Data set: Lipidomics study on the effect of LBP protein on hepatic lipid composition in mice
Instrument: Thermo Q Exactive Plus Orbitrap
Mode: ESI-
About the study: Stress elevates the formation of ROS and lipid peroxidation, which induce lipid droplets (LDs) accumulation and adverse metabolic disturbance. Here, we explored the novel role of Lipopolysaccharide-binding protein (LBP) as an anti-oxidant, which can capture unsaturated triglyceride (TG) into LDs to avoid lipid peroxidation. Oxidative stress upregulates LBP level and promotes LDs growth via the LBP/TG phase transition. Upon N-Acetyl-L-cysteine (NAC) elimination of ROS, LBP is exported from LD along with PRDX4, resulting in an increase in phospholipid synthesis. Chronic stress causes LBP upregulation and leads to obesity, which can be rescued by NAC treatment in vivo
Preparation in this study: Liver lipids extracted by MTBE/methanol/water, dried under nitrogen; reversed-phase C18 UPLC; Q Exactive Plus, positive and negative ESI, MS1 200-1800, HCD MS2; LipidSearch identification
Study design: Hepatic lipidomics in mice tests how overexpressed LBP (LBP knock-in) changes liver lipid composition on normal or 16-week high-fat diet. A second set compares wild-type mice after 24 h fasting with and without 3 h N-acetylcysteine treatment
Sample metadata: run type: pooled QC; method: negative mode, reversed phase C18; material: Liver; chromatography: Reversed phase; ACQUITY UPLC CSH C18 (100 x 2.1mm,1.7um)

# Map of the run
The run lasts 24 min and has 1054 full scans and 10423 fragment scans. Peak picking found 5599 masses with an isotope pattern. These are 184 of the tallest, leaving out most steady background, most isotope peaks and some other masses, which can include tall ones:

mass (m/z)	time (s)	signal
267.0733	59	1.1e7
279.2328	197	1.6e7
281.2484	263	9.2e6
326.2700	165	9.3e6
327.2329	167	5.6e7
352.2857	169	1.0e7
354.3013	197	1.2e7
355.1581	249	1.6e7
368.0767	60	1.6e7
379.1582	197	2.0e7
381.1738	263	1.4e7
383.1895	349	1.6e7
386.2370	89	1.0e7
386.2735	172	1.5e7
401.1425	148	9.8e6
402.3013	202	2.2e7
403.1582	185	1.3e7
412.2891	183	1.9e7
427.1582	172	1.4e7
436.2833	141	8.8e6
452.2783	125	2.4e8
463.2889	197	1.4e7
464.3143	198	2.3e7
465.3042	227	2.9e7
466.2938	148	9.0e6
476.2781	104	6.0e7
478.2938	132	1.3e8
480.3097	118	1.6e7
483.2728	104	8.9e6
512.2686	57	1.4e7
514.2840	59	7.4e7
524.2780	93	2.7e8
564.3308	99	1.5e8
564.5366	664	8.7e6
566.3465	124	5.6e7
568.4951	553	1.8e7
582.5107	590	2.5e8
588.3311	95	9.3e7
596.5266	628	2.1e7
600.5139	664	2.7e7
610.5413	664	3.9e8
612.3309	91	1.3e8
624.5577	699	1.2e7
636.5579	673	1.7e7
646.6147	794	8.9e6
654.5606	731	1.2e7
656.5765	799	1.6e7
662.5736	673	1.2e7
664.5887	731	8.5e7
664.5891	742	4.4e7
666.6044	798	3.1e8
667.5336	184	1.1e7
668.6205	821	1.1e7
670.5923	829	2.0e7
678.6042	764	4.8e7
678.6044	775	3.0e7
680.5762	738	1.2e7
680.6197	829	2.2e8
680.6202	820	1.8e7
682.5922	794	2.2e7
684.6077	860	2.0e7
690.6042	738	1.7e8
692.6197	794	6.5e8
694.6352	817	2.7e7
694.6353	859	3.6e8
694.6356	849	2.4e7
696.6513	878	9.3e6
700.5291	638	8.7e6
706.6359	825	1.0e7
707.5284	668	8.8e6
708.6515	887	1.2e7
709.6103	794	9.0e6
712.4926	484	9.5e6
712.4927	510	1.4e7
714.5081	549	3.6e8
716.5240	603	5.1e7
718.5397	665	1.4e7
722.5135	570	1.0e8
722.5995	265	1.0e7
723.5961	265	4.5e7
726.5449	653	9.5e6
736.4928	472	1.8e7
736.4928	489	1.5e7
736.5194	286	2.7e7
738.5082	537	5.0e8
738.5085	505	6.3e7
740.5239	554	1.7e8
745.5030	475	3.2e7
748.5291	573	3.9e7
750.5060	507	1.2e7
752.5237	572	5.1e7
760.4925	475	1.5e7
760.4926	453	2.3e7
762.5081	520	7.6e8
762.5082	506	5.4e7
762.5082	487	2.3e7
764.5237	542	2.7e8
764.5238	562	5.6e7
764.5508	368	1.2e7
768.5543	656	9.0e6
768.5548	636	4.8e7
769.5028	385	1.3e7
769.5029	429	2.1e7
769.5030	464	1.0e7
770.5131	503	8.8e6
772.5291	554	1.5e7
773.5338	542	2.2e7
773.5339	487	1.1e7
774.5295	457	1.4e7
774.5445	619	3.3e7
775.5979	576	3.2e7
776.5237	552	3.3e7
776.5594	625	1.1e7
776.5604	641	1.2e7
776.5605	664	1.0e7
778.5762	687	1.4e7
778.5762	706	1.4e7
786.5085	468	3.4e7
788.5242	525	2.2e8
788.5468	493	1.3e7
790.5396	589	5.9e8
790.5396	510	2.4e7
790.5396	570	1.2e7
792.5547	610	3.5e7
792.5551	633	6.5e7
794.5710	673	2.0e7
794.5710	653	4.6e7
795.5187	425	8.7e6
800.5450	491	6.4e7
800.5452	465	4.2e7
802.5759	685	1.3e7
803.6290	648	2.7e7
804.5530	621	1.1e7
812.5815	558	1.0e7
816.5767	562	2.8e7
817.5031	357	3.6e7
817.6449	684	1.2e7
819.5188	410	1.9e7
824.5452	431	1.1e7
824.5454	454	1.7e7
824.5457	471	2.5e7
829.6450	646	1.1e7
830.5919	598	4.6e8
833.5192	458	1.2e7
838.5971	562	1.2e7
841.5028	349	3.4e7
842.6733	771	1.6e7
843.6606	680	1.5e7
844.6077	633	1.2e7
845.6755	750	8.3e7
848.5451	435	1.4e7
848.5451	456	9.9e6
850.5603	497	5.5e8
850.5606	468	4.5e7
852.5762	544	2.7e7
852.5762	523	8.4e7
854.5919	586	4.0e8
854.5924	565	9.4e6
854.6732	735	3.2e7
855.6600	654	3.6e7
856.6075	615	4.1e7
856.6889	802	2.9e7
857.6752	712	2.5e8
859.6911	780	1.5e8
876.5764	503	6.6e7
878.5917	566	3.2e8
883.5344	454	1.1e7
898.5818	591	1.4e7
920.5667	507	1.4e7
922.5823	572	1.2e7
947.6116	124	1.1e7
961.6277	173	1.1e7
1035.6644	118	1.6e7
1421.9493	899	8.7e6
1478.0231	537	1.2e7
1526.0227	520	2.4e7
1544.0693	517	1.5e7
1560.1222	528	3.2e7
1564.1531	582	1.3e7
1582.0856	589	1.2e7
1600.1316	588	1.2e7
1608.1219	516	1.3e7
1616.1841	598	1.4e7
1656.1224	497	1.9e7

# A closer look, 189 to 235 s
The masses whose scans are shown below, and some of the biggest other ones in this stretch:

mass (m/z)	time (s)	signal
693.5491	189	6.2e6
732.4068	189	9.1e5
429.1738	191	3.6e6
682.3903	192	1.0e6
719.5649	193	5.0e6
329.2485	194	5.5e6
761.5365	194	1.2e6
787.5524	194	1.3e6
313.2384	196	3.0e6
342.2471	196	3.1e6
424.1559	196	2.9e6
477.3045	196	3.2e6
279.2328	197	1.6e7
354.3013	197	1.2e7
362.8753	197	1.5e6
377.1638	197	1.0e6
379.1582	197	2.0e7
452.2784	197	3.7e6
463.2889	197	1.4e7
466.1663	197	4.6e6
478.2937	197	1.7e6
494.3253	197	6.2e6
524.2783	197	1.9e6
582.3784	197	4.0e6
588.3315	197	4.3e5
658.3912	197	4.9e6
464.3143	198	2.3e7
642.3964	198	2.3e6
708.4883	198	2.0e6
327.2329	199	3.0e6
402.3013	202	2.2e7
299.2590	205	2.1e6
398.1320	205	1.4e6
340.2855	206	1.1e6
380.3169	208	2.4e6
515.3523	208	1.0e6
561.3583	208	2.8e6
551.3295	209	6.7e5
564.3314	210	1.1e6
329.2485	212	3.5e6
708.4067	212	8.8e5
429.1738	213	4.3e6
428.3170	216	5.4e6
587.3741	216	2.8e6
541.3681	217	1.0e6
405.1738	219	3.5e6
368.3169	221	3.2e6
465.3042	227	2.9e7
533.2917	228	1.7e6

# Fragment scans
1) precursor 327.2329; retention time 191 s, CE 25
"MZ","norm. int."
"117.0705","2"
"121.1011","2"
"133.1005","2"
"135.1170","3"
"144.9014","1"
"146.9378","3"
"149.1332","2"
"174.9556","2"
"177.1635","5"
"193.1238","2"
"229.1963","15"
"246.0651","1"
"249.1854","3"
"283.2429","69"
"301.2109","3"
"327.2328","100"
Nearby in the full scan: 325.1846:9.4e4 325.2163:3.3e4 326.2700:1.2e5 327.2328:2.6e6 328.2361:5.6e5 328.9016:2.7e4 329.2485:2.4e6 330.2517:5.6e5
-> Ion formula C22H31O2-; adduct and structure open. Estimated probability 1.00. Likely class: Fatty Acyls. May be an in-source fragment.
Annotated peaks:
- m/z 135.1170 C10H15-
- m/z 229.1963 C17H25- loss of C5H6O2
- m/z 249.1854 C16H25O2- loss of C6H6
- m/z 283.2429 C21H31- loss of CO2
- m/z 327.2328 C22H31O2- (precursor)

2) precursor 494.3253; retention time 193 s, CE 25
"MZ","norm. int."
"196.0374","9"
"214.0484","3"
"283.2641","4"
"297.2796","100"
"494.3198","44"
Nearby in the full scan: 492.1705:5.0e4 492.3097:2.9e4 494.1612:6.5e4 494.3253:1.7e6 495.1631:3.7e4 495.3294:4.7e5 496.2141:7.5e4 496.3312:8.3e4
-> [M-H]- of LPE 19:0, C24H50NO7P (rule-based lipid annotation). Branching and the place of the chain on the backbone are not determined.
Annotated peaks:
- m/z 196.0374 C5H11NO5P-
- m/z 297.2796 C19H37O2-
- m/z 494.3198 C24H49NO7P- (precursor)

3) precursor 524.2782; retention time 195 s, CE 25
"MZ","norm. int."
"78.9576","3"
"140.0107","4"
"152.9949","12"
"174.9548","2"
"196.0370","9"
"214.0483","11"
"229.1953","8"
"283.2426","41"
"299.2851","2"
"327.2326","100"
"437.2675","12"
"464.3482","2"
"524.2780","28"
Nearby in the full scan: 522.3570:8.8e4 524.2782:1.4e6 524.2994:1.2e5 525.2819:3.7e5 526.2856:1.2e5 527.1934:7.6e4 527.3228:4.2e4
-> Fragments are those of a lysophosphatidylethanolamine. Mass fits LPE 22:6, C27H44NO7P, as [M-H]-.
Annotated peaks:
- m/z 152.9949 C3H6O5P-
- m/z 196.0370 C5H11NO5P-
- m/z 214.0483 C5H13NO6P-
- m/z 229.1953 C17H25-
- m/z 283.2426 C21H31-
- m/z 327.2326 C22H31O2-
- m/z 524.2780 C27H43NO7P- (precursor)

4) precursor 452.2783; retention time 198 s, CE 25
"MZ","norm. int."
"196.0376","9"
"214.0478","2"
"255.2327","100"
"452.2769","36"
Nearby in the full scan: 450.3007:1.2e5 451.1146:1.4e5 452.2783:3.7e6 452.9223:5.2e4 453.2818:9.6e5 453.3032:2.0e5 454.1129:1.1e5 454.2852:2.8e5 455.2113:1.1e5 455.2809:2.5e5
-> [M-H]- of LPE 16:0, C21H44NO7P (rule-based lipid annotation). The spectrum gives chain length, not branching or attachment site.
Annotated peaks:
- m/z 196.0376 C5H11NO5P-
- m/z 255.2327 C16H31O2-
- m/z 452.2769 C21H43NO7P- (precursor)

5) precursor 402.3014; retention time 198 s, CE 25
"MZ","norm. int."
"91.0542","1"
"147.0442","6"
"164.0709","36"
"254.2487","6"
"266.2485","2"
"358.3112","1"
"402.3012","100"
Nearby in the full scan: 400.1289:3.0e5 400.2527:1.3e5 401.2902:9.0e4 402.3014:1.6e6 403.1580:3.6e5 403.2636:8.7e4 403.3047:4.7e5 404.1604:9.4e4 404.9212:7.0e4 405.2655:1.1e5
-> [M-H]- of C25H41NO3: Phe-C16:0, CCCCCCCCCCCCCCCC(=O)NC(Cc1ccccc1)C(=O)O, or an isomer much like it. Estimated probability 0.95. Likely class: Carboxylic acids and derivatives.
Annotated peaks:
- m/z 147.0442 C9H7O2-
- m/z 164.0709 C9H10NO2-
- m/z 254.2487 C16H32NO-
- m/z 266.2485 C17H32NO-
- m/z 402.3012 C25H40NO3- (precursor)

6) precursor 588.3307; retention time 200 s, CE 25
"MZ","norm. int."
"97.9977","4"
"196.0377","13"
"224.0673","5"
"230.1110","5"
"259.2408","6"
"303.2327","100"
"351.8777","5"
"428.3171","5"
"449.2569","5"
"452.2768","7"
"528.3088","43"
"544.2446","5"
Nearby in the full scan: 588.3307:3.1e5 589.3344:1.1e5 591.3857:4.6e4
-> LPC 20:4, C28H50NO7P, [M+HCOO]-; lysophosphatidylcholine by its class-specific fragments. The chain is known only by its carbons and double bonds.
Annotated peaks:
- m/z 196.0377 C5H11NO5P-
- m/z 303.2327 C20H31O2-
- m/z 428.3171 C27H42NO3-
- m/z 452.2768 C21H43NO7P-
- m/z 528.3088 C27H47NO7P- loss of C2H4O2

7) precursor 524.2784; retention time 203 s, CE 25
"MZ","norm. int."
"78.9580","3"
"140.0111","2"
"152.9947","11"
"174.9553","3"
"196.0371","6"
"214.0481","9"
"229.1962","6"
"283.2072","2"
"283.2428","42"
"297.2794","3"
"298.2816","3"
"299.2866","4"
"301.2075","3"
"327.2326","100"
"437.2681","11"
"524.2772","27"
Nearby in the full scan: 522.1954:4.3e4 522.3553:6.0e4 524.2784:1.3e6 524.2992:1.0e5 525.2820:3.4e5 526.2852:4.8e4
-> Lipid: LPE 22:6 (C27H44NO7P, [M-H]-). The chain is known only by its carbons and double bonds.
Annotated peaks:
- m/z 196.0371 C5H11NO5P-
- m/z 214.0481 C5H13NO6P-
- m/z 229.1962 C17H25-
- m/z 283.2428 C21H31-
- m/z 327.2326 C22H31O2-
- m/z 524.2772 C27H43NO7P- (precursor)

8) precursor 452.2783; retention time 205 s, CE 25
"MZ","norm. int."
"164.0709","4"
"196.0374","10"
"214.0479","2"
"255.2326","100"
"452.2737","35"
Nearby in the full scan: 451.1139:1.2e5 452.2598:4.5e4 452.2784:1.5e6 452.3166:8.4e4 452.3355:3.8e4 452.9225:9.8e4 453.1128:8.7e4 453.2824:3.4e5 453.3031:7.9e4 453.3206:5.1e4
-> [M-H]- of LPE 16:0, C21H44NO7P (rule-based lipid annotation).
Annotated peaks:
- m/z 196.0374 C5H11NO5P-
- m/z 255.2326 C16H31O2-
- m/z 452.2737 C21H43NO7P- (precursor)

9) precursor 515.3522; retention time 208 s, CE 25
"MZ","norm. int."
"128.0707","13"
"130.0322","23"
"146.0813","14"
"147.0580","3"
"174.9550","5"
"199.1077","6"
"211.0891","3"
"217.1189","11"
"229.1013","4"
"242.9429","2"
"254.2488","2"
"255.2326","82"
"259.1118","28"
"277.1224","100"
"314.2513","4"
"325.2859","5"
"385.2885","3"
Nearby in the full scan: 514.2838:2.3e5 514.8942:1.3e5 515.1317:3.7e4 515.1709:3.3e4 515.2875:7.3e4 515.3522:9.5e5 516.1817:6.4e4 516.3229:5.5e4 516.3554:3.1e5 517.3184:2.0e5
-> Ion formula C27H51N2O5S-; adduct and structure open. Estimated probability 0.92.
Annotated peaks:
- m/z 128.0707 C6H10NO2-
- m/z 130.0322 C5H8NOS-
- m/z 146.0813 C6H12NO3-
- m/z 199.1077 C9H15N2O3-
- m/z 217.1189 C9H17N2O4-
- m/z 255.2326 C16H31O2-
- m/z 325.2859 C19H37N2O2-

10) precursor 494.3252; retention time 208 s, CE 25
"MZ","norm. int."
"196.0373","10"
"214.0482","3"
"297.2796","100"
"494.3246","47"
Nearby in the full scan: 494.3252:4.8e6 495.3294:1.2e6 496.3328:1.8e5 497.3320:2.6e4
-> Probably LPE 19:0, C24H50NO7P, as [M-H]-. Estimated probability 0.83.
Annotated peaks:
- m/z 196.0373 C5H11NO5P-
- m/z 297.2796 C19H37O2-
- m/z 494.3246 C24H49NO7P- (precursor)

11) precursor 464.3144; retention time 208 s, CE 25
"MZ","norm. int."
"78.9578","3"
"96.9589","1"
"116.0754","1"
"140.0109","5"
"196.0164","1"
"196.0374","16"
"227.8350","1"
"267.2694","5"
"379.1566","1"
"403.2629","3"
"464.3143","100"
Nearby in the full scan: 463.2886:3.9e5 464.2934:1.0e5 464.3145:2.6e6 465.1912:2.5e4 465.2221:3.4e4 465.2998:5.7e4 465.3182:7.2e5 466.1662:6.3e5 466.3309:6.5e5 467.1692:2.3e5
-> Ion formula C23H47NO6P-; adduct and structure open. Estimated probability 1.00. Likely class: Glycerophospholipids.
Annotated peaks:
- m/z 140.0109 C2H7NO4P-
- m/z 196.0374 C5H11NO5P-
- m/z 267.2694 C18H35O-
- m/z 464.3143 C23H47NO6P- (precursor)

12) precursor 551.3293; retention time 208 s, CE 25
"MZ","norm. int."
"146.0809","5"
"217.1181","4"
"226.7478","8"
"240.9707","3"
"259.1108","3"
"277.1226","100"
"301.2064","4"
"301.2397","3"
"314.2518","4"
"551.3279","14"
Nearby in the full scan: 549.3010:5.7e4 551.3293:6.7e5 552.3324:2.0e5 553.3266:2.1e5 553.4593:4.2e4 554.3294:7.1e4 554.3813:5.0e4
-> Appears at about the same time as scan 9, and the two masses fit one molecule, C27H52N2O5S, as [M-H]- there and [M+Cl]- here. So this ion is probably C27H52ClN2O5S-.
Structure candidates for C27H52N2O5S [M+Cl]-, most likely first:
- 0.21 CCCCCCCCCCCCCCCC(=O)SCCNC(=O)CCNC(=O)C(O)C(C)(C)CO (in silico)
- 0.79 none of these
Annotated peaks:
- m/z 314.2518 C18H36NOS-
- m/z 551.3279 C27H52ClN2O5S- (precursor)

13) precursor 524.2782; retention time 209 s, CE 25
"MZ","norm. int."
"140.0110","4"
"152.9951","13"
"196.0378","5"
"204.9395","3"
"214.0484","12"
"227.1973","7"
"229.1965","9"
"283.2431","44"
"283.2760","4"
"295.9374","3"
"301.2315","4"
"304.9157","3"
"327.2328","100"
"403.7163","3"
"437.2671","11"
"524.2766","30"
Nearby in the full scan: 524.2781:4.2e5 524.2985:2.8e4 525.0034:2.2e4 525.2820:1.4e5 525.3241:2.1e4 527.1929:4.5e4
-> LPE 22:6, C27H44NO7P, [M-H]-; lysophosphatidylethanolamine by its class-specific fragments.
Annotated peaks:
- m/z 152.9951 C3H6O5P-
- m/z 196.0378 C5H11NO5P-
- m/z 214.0484 C5H13NO6P-
- m/z 229.1965 C17H25-
- m/z 283.2431 C21H31-
- m/z 327.2328 C22H31O2-
- m/z 524.2766 C27H43NO7P- (precursor)

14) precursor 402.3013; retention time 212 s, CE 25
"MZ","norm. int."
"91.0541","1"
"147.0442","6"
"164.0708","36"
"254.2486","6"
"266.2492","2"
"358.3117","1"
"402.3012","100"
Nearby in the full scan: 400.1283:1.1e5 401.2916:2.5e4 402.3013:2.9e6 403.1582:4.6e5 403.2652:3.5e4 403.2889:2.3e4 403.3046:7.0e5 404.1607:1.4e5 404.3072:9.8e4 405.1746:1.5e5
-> Ion formula C25H40NO3-; adduct and structure open. Estimated probability 1.00. Likely class: Carboxylic acids and derivatives.
Annotated peaks:
- m/z 147.0442 C9H7O2-
- m/z 164.0708 C9H10NO2-
- m/z 254.2486 C16H32NO-
- m/z 266.2492 C17H32NO-
- m/z 402.3012 C25H40NO3- (precursor)

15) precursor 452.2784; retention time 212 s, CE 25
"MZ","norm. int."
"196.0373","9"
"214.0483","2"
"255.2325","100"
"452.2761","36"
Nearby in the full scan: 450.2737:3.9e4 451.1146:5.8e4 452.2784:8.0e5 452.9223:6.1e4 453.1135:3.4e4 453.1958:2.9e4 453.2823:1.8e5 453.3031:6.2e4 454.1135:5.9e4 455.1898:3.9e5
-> LPE 16:0, C21H44NO7P, [M-H]-; lysophosphatidylethanolamine by its class-specific fragments.
Annotated peaks:
- m/z 196.0373 C5H11NO5P-
- m/z 255.2325 C16H31O2-
- m/z 452.2761 C21H43NO7P- (precursor)

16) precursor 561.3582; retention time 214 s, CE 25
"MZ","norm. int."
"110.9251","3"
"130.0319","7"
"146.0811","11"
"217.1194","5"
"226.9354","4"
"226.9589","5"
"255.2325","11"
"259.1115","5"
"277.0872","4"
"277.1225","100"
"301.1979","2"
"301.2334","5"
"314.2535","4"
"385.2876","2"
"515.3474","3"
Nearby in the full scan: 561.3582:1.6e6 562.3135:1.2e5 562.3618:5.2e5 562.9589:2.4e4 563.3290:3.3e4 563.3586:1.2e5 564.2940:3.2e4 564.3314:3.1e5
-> Appears at about the same time as scan 12, and together they fit one molecule, C27H52N2O5S, as [M+Cl]- there and [M+HCOO]- here. So this ion is probably C28H53N2O7S-.
Annotated peaks:
- m/z 217.1194 C9H17N2O4-
- m/z 255.2325 C16H31O2-
- m/z 259.1115 C11H19N2O3S-

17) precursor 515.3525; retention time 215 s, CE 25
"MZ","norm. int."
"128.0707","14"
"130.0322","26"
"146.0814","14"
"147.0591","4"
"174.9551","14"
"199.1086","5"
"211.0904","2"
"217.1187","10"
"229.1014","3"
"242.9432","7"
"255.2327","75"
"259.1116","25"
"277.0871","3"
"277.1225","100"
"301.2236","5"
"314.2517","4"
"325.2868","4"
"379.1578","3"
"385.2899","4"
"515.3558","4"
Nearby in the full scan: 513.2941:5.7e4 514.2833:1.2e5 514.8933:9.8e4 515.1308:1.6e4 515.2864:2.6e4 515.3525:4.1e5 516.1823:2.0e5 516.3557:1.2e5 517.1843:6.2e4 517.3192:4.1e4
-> Comes out with scan 12, and the two masses fit one molecule, C27H52N2O5S, as [M+Cl]- there and [M-H]- here. The ion is then C27H51N2O5S-.
Annotated peaks:
- m/z 128.0707 C6H10NO2-
- m/z 130.0322 C5H8NOS-
- m/z 146.0814 C6H12NO3-
- m/z 147.0591 C5H11N2OS-
- m/z 199.1086 C9H15N2O3-
- m/z 217.1187 C9H17N2O4-
- m/z 255.2327 C16H31O2-
- m/z 259.1116 C11H19N2O3S-
- m/z 515.3558 C27H51N2O5S- (precursor)

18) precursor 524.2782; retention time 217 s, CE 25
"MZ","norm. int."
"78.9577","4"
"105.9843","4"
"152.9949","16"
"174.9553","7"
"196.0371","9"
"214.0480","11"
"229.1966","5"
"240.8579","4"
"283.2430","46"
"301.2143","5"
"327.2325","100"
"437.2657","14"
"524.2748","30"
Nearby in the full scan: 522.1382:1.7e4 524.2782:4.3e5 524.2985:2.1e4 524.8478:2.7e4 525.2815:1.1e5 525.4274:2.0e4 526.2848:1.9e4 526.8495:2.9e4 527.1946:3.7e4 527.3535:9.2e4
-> lysophosphatidylethanolamine; LPE 22:6; C27H44NO7P; [M-H]-. Double-bond position and branching are not determined.
Annotated peaks:
- m/z 152.9949 C3H6O5P-
- m/z 196.0371 C5H11NO5P-
- m/z 214.0480 C5H13NO6P-
- m/z 229.1966 C17H25-
- m/z 283.2430 C21H31-
- m/z 327.2325 C22H31O2-
- m/z 524.2748 C27H43NO7P- (precursor)

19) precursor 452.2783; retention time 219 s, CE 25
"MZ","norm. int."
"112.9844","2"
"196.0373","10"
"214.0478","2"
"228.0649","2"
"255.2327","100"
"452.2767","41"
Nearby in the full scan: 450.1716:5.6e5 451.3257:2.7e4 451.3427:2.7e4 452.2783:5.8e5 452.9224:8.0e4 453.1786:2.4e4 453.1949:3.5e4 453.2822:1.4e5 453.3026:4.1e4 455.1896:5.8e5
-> Level 3: LPE 16:0 | C21H44NO7P | [M-H]-. Branching and the place of the chain on the backbone are not determined.
Annotated peaks:
- m/z 196.0373 C5H11NO5P-
- m/z 255.2327 C16H31O2-
- m/z 452.2767 C21H43NO7P- (precursor)

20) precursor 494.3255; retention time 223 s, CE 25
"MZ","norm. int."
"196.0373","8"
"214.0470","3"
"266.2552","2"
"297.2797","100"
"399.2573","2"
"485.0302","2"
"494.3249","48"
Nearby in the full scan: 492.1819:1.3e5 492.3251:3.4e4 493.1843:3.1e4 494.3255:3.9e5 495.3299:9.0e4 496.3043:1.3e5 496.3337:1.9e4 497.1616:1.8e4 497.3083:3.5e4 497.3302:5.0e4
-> Fragments are those of a lysophosphatidylethanolamine. Mass fits LPE 19:0, C24H50NO7P, as [M-H]-. Branching and the place of the chain on the backbone are not determined.
Annotated peaks:
- m/z 196.0373 C5H11NO5P-
- m/z 297.2797 C19H37O2-
- m/z 494.3249 C24H49NO7P- (precursor)

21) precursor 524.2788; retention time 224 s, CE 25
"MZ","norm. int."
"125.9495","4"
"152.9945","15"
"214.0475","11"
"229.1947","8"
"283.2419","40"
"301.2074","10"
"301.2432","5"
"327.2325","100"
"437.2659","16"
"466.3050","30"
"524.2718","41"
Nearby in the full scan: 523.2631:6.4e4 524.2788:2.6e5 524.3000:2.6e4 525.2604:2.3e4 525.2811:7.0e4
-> [M-H]- of LPE 22:6, C27H44NO7P (rule-based lipid annotation). Double-bond position and branching are not determined.
Annotated peaks:
- m/z 214.0475 C5H13NO6P-
- m/z 327.2325 C22H31O2-
- m/z 524.2718 C27H43NO7P- (precursor)

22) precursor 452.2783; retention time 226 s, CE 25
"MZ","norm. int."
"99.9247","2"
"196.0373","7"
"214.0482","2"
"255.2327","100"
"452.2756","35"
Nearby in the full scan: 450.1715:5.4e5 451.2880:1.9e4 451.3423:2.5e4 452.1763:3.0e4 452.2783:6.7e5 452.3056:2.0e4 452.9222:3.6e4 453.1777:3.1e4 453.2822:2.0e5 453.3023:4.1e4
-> lysophosphatidylethanolamine; LPE 16:0; C21H44NO7P; [M-H]-. Branching and the place of the chain on the backbone are not determined.
Annotated peaks:
- m/z 196.0373 C5H11NO5P-
- m/z 255.2327 C16H31O2-
- m/z 452.2756 C21H43NO7P- (precursor)

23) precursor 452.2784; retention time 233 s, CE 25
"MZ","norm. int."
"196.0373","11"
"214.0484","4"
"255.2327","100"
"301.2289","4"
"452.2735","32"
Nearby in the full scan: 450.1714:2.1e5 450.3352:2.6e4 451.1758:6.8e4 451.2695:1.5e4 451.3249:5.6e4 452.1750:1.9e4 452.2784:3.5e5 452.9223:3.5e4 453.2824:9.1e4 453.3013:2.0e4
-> Level 3: LPE 16:0 | C21H44NO7P | [M-H]-. Branching and the place of the chain on the backbone are not determined.
Annotated peaks:
- m/z 196.0373 C5H11NO5P-
- m/z 255.2327 C16H31O2-
- m/z 452.2735 C21H43NO7P- (precursor)

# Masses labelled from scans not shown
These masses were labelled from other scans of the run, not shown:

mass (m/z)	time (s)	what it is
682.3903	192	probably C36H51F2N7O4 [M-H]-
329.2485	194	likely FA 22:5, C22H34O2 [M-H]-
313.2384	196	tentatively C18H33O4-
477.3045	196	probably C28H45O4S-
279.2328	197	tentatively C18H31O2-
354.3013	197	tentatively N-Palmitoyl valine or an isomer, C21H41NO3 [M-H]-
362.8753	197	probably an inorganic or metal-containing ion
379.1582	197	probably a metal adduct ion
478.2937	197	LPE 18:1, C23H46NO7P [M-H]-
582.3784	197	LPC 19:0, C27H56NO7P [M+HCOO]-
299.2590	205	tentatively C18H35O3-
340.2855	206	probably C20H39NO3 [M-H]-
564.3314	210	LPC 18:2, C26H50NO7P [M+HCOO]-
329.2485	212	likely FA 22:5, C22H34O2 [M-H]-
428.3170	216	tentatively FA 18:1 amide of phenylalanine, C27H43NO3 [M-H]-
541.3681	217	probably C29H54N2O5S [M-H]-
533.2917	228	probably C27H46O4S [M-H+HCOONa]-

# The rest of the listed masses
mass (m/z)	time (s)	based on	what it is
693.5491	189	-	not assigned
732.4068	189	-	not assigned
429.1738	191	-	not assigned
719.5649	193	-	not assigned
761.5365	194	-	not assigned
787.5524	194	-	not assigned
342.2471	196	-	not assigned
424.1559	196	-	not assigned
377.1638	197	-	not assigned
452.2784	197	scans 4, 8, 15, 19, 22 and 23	LPE 16:0, C21H44NO7P [M-H]-
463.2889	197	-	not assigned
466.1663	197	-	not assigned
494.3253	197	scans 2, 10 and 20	LPE 19:0, C24H50NO7P [M-H]-
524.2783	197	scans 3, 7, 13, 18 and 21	LPE 22:6, C27H44NO7P [M-H]-
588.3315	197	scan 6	LPC 20:4, C28H50NO7P [M+HCOO]-
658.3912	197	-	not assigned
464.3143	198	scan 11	C23H47NO6P-
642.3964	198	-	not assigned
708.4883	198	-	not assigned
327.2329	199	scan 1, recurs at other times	C22H31O2- (perhaps background, or a peak's tail)
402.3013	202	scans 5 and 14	Phe-C16:0 or an isomer, C25H41NO3 [M-H]-
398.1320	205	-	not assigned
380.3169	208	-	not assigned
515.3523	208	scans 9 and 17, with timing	probably [M-H]- of the molecule that gives 551.3295 (C27H52N2O5S)
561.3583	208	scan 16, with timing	probably [M+HCOO]- of the molecule that gives 551.3295 (C27H52N2O5S)
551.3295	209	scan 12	probably C27H52N2O5S [M+Cl]-
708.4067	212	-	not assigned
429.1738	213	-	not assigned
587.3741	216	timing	probably [M+HCOO]- of the molecule that gives 541.3681 (C29H54N2O5S)
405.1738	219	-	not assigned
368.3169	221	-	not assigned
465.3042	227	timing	probably [M-H]- of the molecule that gives 533.2917 (C27H46O4S)

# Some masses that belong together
- At 209 s, 3 masses probably come from one molecule, C27H52N2O5S: 551.3295 [M+Cl]-, 515.3523 [M-H]- and 561.3583 [M+HCOO]-.
- At 217 s, 2 masses probably come from one molecule, C29H54N2O5S: 541.3681 [M-H]- and 587.3741 [M+HCOO]-.
- At 228 s, 2 masses probably come from one molecule, C27H46O4S: 533.2917 [M-H+HCOONa]- and 465.3042 [M-H]-.